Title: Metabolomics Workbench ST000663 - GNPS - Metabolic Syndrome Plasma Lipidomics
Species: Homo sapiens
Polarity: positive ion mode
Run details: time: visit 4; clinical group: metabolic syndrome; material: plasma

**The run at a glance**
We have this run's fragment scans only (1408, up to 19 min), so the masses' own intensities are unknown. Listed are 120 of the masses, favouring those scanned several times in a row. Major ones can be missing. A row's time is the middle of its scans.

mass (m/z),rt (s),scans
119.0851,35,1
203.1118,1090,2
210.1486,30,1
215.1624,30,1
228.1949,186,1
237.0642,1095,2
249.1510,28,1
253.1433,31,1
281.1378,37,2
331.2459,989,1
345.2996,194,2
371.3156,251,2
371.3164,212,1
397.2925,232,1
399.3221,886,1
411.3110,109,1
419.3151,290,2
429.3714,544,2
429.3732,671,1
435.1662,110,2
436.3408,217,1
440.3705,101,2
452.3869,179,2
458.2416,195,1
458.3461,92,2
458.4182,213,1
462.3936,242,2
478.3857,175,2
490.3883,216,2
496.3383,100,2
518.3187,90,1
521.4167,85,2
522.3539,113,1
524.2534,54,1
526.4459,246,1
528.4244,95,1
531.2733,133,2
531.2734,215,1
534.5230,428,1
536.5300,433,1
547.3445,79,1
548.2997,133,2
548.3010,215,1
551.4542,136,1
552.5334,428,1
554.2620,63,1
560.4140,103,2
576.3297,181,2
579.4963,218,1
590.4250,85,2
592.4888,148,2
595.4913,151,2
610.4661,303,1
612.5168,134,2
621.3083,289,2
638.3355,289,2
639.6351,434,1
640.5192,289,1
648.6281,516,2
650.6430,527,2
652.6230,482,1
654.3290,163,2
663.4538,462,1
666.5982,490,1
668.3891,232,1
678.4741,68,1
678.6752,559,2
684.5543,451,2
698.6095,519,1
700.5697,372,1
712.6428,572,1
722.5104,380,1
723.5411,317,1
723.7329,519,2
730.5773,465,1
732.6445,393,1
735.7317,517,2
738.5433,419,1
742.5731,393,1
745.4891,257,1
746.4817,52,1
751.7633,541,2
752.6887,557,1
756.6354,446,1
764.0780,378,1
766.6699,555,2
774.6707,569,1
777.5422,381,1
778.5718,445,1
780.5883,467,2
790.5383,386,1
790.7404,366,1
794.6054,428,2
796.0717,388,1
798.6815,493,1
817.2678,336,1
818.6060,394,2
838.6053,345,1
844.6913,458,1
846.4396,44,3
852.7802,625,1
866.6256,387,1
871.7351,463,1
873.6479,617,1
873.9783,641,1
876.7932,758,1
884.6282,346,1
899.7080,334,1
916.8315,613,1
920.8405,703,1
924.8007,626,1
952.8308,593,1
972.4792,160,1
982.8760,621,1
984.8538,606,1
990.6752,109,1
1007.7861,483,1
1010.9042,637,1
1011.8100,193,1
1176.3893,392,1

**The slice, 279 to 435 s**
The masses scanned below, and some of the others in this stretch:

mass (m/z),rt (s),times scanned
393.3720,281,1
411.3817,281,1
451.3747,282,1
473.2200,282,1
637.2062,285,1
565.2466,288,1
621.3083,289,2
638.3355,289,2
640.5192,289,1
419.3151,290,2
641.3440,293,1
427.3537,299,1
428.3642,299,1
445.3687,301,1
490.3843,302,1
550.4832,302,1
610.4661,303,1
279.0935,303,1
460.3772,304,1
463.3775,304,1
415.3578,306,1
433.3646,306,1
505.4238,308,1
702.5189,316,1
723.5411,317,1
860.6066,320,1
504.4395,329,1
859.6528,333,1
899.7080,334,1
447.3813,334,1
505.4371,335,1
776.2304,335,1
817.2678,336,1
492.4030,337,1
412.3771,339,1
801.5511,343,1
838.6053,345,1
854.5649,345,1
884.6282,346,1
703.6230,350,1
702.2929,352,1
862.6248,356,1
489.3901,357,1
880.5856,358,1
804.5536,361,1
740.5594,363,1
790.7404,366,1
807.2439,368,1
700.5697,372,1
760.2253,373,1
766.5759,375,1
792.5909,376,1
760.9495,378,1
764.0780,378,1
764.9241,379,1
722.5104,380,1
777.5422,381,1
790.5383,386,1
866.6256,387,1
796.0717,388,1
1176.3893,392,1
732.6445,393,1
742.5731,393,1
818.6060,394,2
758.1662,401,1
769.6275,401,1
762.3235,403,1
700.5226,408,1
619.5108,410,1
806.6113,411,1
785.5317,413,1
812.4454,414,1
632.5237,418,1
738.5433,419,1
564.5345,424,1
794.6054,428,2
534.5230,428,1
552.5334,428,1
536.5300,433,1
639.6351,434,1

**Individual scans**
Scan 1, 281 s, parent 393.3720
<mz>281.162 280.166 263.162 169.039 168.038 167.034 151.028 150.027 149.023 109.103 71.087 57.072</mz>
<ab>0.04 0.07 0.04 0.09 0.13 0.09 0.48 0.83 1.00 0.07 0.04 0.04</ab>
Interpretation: Best ion formula, uncertain: C26H49O2+. Another ion of the same compound would help confirm this. Much of the strong signal is not assigned to this ion.

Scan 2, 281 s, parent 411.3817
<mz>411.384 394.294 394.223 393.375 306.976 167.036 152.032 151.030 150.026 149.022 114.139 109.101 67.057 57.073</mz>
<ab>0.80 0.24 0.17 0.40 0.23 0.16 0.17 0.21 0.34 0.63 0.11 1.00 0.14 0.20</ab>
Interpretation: Best ion formula, uncertain: C26H51O3+. A better scan would help confirm this.

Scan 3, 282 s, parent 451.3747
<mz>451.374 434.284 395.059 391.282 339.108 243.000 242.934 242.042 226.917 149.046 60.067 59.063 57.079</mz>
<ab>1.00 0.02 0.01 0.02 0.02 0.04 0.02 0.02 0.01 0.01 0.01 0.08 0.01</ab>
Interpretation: Composition C26H52NaO4+; not identified further. Another ion of the same compound would help confirm this.

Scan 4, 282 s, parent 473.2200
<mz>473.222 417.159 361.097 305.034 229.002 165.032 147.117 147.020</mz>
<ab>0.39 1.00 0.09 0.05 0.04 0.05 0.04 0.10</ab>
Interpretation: Losses from the precursor: C4H8 to 417.159. Tentative formulas, best first: C23H39O6P2+, score 0.29. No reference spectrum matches.

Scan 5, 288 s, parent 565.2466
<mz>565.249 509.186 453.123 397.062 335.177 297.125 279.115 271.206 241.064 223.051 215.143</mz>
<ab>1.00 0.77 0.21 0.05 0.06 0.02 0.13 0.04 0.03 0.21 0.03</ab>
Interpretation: Best ion formula, uncertain: C29H43O7P2+. Confidence 0.58.
Fragment ions:
  565.249 C29H43O7P2+ (precursor)
  509.186 C25H35O7P2+ (C4H8 lost)
  453.123 C21H27O7P2+
  397.062 C17H19O7P2+
  279.115 C15H20O3P+
  271.206 C19H27O+

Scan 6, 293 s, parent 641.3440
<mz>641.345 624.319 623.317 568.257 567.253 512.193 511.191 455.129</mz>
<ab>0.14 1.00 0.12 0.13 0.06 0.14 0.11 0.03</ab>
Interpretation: Losses from the precursor: NH3 to 624.319. Formula: undetermined. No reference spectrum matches.

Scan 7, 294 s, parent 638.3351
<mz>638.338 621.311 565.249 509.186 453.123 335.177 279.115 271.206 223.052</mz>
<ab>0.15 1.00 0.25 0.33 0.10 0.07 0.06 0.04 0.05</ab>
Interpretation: Best ion formula, uncertain: C33H54NO7P2+. Confidence 0.59.
Fragment ions:
  638.338 C33H54NO7P2+ (precursor)
  621.311 C33H51O7P2+ (NH3 lost)
  565.249 C29H43O7P2+ (C4H11N lost)
  509.186 C25H35O7P2+
  453.123 C21H27O7P2+
  279.115 C15H20O3P+
  271.206 C19H27O+
  223.052 C11H12O3P+
Chance of each structure for C33H50O7P2 [M+NH4]+:
  CC(C)(C)c1ccc(OP2OCC3(CO2)COP(=O)(Oc2ccc(C(C)(C)C)cc2C(C)(C)C)OC3)c(C(C)(C)C)c1 0.39
  other 0.61

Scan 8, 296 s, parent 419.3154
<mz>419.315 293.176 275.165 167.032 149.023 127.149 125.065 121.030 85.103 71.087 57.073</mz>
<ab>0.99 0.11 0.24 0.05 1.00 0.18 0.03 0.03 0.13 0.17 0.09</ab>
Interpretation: Ion C26H43O4+, likely [M+H]+ of C26H42O4; structure open. Confidence 0.78. Likely class: Benzene and substituted derivatives. A better scan would help confirm this.
Fragment ions:
  419.315 C26H43O4+ (precursor)
  293.176 C17H25O4+
  275.165 C17H23O3+
  149.023 C8H5O3+
  127.149 C9H19+
Chance of each structure for C26H42O4 [M+H]+:
  Diisononyl phthalate, CC(C)CCCCCCOC(=O)c1ccccc1C(=O)OCCCCCCC(C)C 0.12
  Octyl decyl phthalate, CCCCCCCCCCOC(=O)c1ccccc1C(=O)OCCCCCCCC 0.06
  other 0.82

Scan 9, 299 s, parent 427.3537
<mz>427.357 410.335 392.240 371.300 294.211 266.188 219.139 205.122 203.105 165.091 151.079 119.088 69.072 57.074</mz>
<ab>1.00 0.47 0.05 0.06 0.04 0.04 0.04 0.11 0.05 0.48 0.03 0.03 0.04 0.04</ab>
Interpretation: Ion C29H47O2+, likely [M+H]+ of C29H46O2; structure open. A better scan would help confirm this. Confidence 0.73.
Fragment ions:
  427.357 C29H47O2+ (precursor)
  219.139 C14H19O2+
  205.122 C13H17O2+
  203.105 C13H15O2+
  165.091 C10H13O2+
Chance of each structure for C29H46O2 [M+H]+:
  CC(C)=CCCC(C)=CCCC(C)CCCC1(C)CCc2c(C)c(O)c(C)c(C)c2O1 0.30
  Cc1c(C)c2c(c(C)c1O)CCC(C)(CCCC(C)CC=CC(C)C=CCC(C)C)O2 0.13
  C=CC(C(C)CCC=C(C)CCCC(C)C)C1(C)CCc2c(C)c(O)c(C)c(C)c2O1 0.06
  other 0.51

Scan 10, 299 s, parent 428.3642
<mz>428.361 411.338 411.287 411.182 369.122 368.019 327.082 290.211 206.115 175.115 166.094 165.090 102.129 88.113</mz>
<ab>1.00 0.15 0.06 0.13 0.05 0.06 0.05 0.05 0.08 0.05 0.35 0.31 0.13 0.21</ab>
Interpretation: Losses from the precursor: NH3 to 411.338. Small ions: 88.113 C5H14N+. Formula: undetermined. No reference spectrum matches.

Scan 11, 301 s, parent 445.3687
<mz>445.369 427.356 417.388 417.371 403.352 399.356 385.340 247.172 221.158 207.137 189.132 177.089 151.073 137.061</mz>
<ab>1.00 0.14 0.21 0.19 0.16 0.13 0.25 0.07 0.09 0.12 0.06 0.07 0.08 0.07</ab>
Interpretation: Best ion formula, uncertain: C29H49O3+. A better scan would help confirm this.

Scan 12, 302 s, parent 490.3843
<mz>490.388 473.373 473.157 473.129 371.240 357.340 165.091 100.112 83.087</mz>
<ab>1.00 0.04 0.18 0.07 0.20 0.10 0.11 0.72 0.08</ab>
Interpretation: Ion C30H52NO4+, likely [M+H]+ of C30H51NO4; structure open. A better scan would help confirm this. Confidence 0.72.
Fragment ions:
  490.388 C30H52NO4+ (precursor)
  357.340 C25H43N+•
  165.091 C10H13O2+
  100.112 C6H14N+

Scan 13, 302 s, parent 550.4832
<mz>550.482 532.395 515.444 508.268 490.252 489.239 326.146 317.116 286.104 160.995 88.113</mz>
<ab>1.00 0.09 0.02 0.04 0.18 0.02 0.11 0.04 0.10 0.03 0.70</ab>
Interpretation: Small ions: 88.113 C5H14N+. Tentative formulas, best first: C34H64NO4+, score 0.09. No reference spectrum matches.

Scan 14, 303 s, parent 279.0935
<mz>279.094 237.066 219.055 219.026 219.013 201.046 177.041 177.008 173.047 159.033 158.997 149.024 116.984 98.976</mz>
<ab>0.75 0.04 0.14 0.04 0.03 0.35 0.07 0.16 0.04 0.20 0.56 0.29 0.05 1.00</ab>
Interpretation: Composition C18H16OP+; not identified further. Much of the strong signal is not assigned to this ion.

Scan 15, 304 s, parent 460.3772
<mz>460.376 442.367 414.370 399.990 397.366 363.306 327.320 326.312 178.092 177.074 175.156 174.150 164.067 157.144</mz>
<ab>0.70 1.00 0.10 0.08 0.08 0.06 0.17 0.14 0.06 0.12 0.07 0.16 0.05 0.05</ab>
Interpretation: Best ion formula, uncertain: C29H50NO3+. Confidence 0.80.
Fragment ions:
  460.376 C29H50NO3+ (precursor)
  442.367 C29H48NO2+ (H2O lost)
  363.306 C27H39+
  174.150 C9H20NO2+

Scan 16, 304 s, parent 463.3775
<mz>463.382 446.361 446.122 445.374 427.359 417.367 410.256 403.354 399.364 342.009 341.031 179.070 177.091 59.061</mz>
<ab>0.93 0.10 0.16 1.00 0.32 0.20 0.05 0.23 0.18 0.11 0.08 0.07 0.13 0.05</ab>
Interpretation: Best ion formula, uncertain: C29H51O4+. A better scan would help confirm this.

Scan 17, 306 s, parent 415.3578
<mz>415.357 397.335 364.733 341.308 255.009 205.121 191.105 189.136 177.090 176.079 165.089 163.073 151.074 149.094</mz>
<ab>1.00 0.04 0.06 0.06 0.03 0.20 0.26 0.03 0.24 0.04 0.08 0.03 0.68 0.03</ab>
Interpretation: Best ion formula, uncertain: C28H47O2+. A better scan would help confirm this. Confidence 0.78.
Fragment ions:
  415.357 C28H47O2+ (precursor)
  205.121 C13H17O2+
  177.090 C11H13O2+
  151.074 C9H11O2+
Chance of each structure for C28H46O2 [M+H]+:
  CC(C)=CCCC(C)CCCC(C)CCCC1(C)CCc2cc(O)c(C)c(C)c2O1 0.12
  CC(=CCCC(C)CCCC1(C)CCc2c(C)c(O)cc(C)c2O1)CCCC(C)C 0.06
  CC(=CCC1=CC(=O)C(C)=C(C)C1=O)CCCC(C)CCCC(C)CCCC(C)C 0.05
  other 0.77

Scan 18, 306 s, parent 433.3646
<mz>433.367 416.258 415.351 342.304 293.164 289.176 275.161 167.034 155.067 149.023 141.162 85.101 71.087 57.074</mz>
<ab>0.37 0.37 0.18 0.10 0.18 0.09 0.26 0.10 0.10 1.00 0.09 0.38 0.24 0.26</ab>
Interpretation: Best ion formula, uncertain: C28H49O3+.

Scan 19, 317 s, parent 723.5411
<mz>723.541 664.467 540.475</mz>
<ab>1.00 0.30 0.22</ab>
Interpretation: Tentatively the lipid SM 34:2;O2 (C39H77N2O6P, [M+Na]+). Confidence 0.55.
Fragment ions:
  723.541 C39H77N2NaO6P+ (precursor)
  664.467 C36H68NNaO6P+ (C3H9N lost)

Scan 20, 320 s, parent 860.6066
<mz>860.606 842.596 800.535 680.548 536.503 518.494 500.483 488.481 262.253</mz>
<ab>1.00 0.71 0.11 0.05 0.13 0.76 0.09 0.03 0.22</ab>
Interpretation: Tentatively the lipid Hex2Cer 34:2;O2 (C46H85NO13, [M+H]+). Confidence 0.82.
Fragment ions:
  860.606 C46H86NO13+ (precursor)
  842.596 C46H84NO12+ (H2O lost)
  680.548 C40H74NO7+
  536.503 C34H66NO3+
  518.494 C34H64NO2+
  500.483 C34H62NO+
  262.253 C18H32N+

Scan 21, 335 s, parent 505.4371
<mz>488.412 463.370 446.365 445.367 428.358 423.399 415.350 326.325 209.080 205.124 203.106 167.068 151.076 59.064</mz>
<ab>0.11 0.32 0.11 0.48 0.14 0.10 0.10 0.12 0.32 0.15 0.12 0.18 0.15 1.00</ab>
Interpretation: Losses from the precursor: NH3 to 488.412, C3H9N to 446.365. Formula: undetermined. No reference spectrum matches.

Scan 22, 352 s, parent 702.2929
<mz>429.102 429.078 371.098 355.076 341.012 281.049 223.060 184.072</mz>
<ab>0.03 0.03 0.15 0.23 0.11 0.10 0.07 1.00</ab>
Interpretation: Tentative formulas, best first: C32H48NO16+, score 0.28. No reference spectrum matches.

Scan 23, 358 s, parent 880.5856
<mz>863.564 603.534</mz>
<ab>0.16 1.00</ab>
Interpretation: Best ion formula, uncertain: C45H87NO13P+. Confidence 0.68.
Fragment ions:
  863.564 C45H84O13P+ (NH3 lost)
  603.534 C39H71O4+

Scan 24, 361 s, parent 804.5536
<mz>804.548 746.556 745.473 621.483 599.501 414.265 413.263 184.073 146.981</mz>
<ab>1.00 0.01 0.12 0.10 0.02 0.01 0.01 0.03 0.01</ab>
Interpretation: Ion C44H80NNaO8P+, likely [M+Na]+ of C44H80NO8P; structure open. Confidence 0.74. Likely class: Glycerophospholipids.
Fragment ions:
  804.548 C44H80NNaO8P+ (precursor)
  745.473 C41H71NaO8P+ (C3H9N lost)
  146.981 C2H5NaO4P+

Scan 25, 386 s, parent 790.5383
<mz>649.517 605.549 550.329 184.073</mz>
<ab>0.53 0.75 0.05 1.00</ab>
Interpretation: Best ion formula, uncertain: C45H77NO8P+. Confidence 0.89. Likely class: Glycerophospholipids.
Fragment ions:
  605.549 C39H73O4+
  550.329 C30H49NO6P+
  184.073 C5H15NO4P+

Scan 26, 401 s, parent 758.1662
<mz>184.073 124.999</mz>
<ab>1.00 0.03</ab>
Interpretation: Tentative formulas, best first: C31H37NO19P+, score 0.08. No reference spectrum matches.

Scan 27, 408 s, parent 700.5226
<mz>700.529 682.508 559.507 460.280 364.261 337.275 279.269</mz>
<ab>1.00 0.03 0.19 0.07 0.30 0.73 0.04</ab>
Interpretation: Tentatively the lipid PE O-34:3 (C39H74NO7P, [M+H]+). Confidence 0.58.
Fragment ions:
  700.529 C39H75NO7P+ (precursor)
  559.507 C37H67O3+
  460.280 C23H43NO6P+
  364.261 C18H39NO4P+
  337.275 C21H37O3+
  279.269 C19H35O+

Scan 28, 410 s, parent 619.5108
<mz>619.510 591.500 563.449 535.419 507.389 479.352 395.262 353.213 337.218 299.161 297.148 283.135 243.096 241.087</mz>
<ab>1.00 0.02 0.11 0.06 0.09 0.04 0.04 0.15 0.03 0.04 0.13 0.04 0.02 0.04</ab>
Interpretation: Best ion formula, uncertain: C42H67O3+. Confidence 0.54.
Fragment ions:
  619.510 C42H67O3+ (precursor)
  563.449 C38H59O3+ (C4H8 lost)
  535.419 C36H55O3+ (C6H12 lost)
  479.352 C32H47O3+
  353.213 C23H29O3+
  337.218 C23H29O2+
  297.148 C19H21O3+
  283.135 C18H19O3+
  241.087 C15H13O3+

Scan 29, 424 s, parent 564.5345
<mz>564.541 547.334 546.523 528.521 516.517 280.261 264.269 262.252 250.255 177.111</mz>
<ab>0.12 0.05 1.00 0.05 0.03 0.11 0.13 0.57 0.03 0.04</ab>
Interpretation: Tentatively the lipid Cer 36:2;O2 (C36H69NO3, [M+H]+). Confidence 0.58.
Fragment ions:
  564.541 C36H70NO3+ (precursor)
  546.523 C36H68NO2+ (H2O lost)
  264.269 C18H34N+
  262.252 C18H32N+

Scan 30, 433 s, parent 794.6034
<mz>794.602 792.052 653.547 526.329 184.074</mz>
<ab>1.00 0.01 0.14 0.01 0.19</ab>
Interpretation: Ion C46H85NO7P+, likely [M+H]+ of C46H84NO7P; structure open. Confidence 0.82. Likely class: Glycerophospholipids.
Fragment ions:
  794.602 C46H85NO7P+ (precursor)
  184.074 C5H15NO4P+

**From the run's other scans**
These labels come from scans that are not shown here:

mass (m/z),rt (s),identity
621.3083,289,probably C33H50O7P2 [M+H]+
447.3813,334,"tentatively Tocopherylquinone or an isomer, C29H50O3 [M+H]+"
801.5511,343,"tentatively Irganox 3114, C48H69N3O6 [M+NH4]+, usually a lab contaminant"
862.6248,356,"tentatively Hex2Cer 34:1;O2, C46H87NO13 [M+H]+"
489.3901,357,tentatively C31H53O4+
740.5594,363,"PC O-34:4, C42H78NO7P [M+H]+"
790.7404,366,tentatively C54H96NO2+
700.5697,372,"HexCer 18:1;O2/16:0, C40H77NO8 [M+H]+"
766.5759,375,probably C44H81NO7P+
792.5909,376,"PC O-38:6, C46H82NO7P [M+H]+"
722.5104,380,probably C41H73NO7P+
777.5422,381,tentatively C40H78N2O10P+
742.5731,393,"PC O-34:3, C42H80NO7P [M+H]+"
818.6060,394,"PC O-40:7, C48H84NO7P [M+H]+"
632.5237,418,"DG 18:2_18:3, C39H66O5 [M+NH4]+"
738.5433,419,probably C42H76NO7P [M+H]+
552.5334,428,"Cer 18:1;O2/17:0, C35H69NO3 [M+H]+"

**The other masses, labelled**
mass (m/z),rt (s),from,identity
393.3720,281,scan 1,tentatively C26H49O2+ (the spectrum may be mixed)
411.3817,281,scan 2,tentatively C26H51O3+
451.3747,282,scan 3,probably C26H52NaO4+
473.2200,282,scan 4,unknown
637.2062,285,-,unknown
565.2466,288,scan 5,tentatively C29H43O7P2+
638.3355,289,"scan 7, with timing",probably [M+NH4]+ of the molecule that gives 621.3083 (C33H50O7P2)
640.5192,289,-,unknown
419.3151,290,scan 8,probably C26H42O4 [M+H]+
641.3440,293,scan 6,unknown
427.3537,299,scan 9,probably C29H46O2 [M+H]+
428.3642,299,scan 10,unknown
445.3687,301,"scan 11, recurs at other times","tentatively C29H49O3+ (perhaps background, or a peak's tail)"
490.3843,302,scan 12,probably C30H51NO4 [M+H]+
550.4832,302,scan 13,unknown
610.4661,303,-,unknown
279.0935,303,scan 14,probably C18H16OP+ (the spectrum may be mixed)
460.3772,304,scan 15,tentatively C29H50NO3+
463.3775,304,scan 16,tentatively C29H51O4+
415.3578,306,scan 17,tentatively C28H47O2+
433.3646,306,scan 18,tentatively C28H49O3+
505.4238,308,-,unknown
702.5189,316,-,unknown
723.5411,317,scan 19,"tentatively SM 34:2;O2, C39H77N2O6P [M+Na]+"
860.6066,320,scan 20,"tentatively Hex2Cer 34:2;O2, C46H85NO13 [M+H]+"
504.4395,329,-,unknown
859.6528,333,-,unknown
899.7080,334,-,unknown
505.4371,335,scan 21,unknown
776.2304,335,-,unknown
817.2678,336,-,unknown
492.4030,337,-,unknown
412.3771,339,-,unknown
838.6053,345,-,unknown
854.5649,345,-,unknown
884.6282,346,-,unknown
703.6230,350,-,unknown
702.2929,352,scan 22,unknown
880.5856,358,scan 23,tentatively C45H87NO13P+
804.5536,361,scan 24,probably C44H80NO8P [M+Na]+
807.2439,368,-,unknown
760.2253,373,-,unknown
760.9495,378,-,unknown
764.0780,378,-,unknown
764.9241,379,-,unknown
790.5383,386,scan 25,tentatively C45H77NO8P+
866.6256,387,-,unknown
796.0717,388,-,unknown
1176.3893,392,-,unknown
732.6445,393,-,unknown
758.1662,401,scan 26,unknown
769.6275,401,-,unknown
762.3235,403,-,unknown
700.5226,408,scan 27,"tentatively PE O-34:3, C39H74NO7P [M+H]+"
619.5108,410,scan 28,tentatively C42H67O3+
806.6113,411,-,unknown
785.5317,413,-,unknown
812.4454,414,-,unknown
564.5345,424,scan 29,"tentatively Cer 36:2;O2, C36H69NO3 [M+H]+"
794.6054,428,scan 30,probably C46H84NO7P [M+H]+
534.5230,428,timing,probably [M+H-H2O]+ of the molecule that gives 552.5334 (Cer 18:1;O2/17:0)
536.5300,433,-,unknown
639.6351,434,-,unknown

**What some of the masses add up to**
- At 289 s, 2 masses probably come from one molecule, C33H50O7P2: 621.3083 [M+H]+ and 638.3355 [M+NH4]+.
- At 428 s, 2 masses probably come from one molecule, Cer 18:1;O2/17:0 (C35H69NO3): 552.5334 [M+H]+ and 534.5230 [M+H-H2O]+.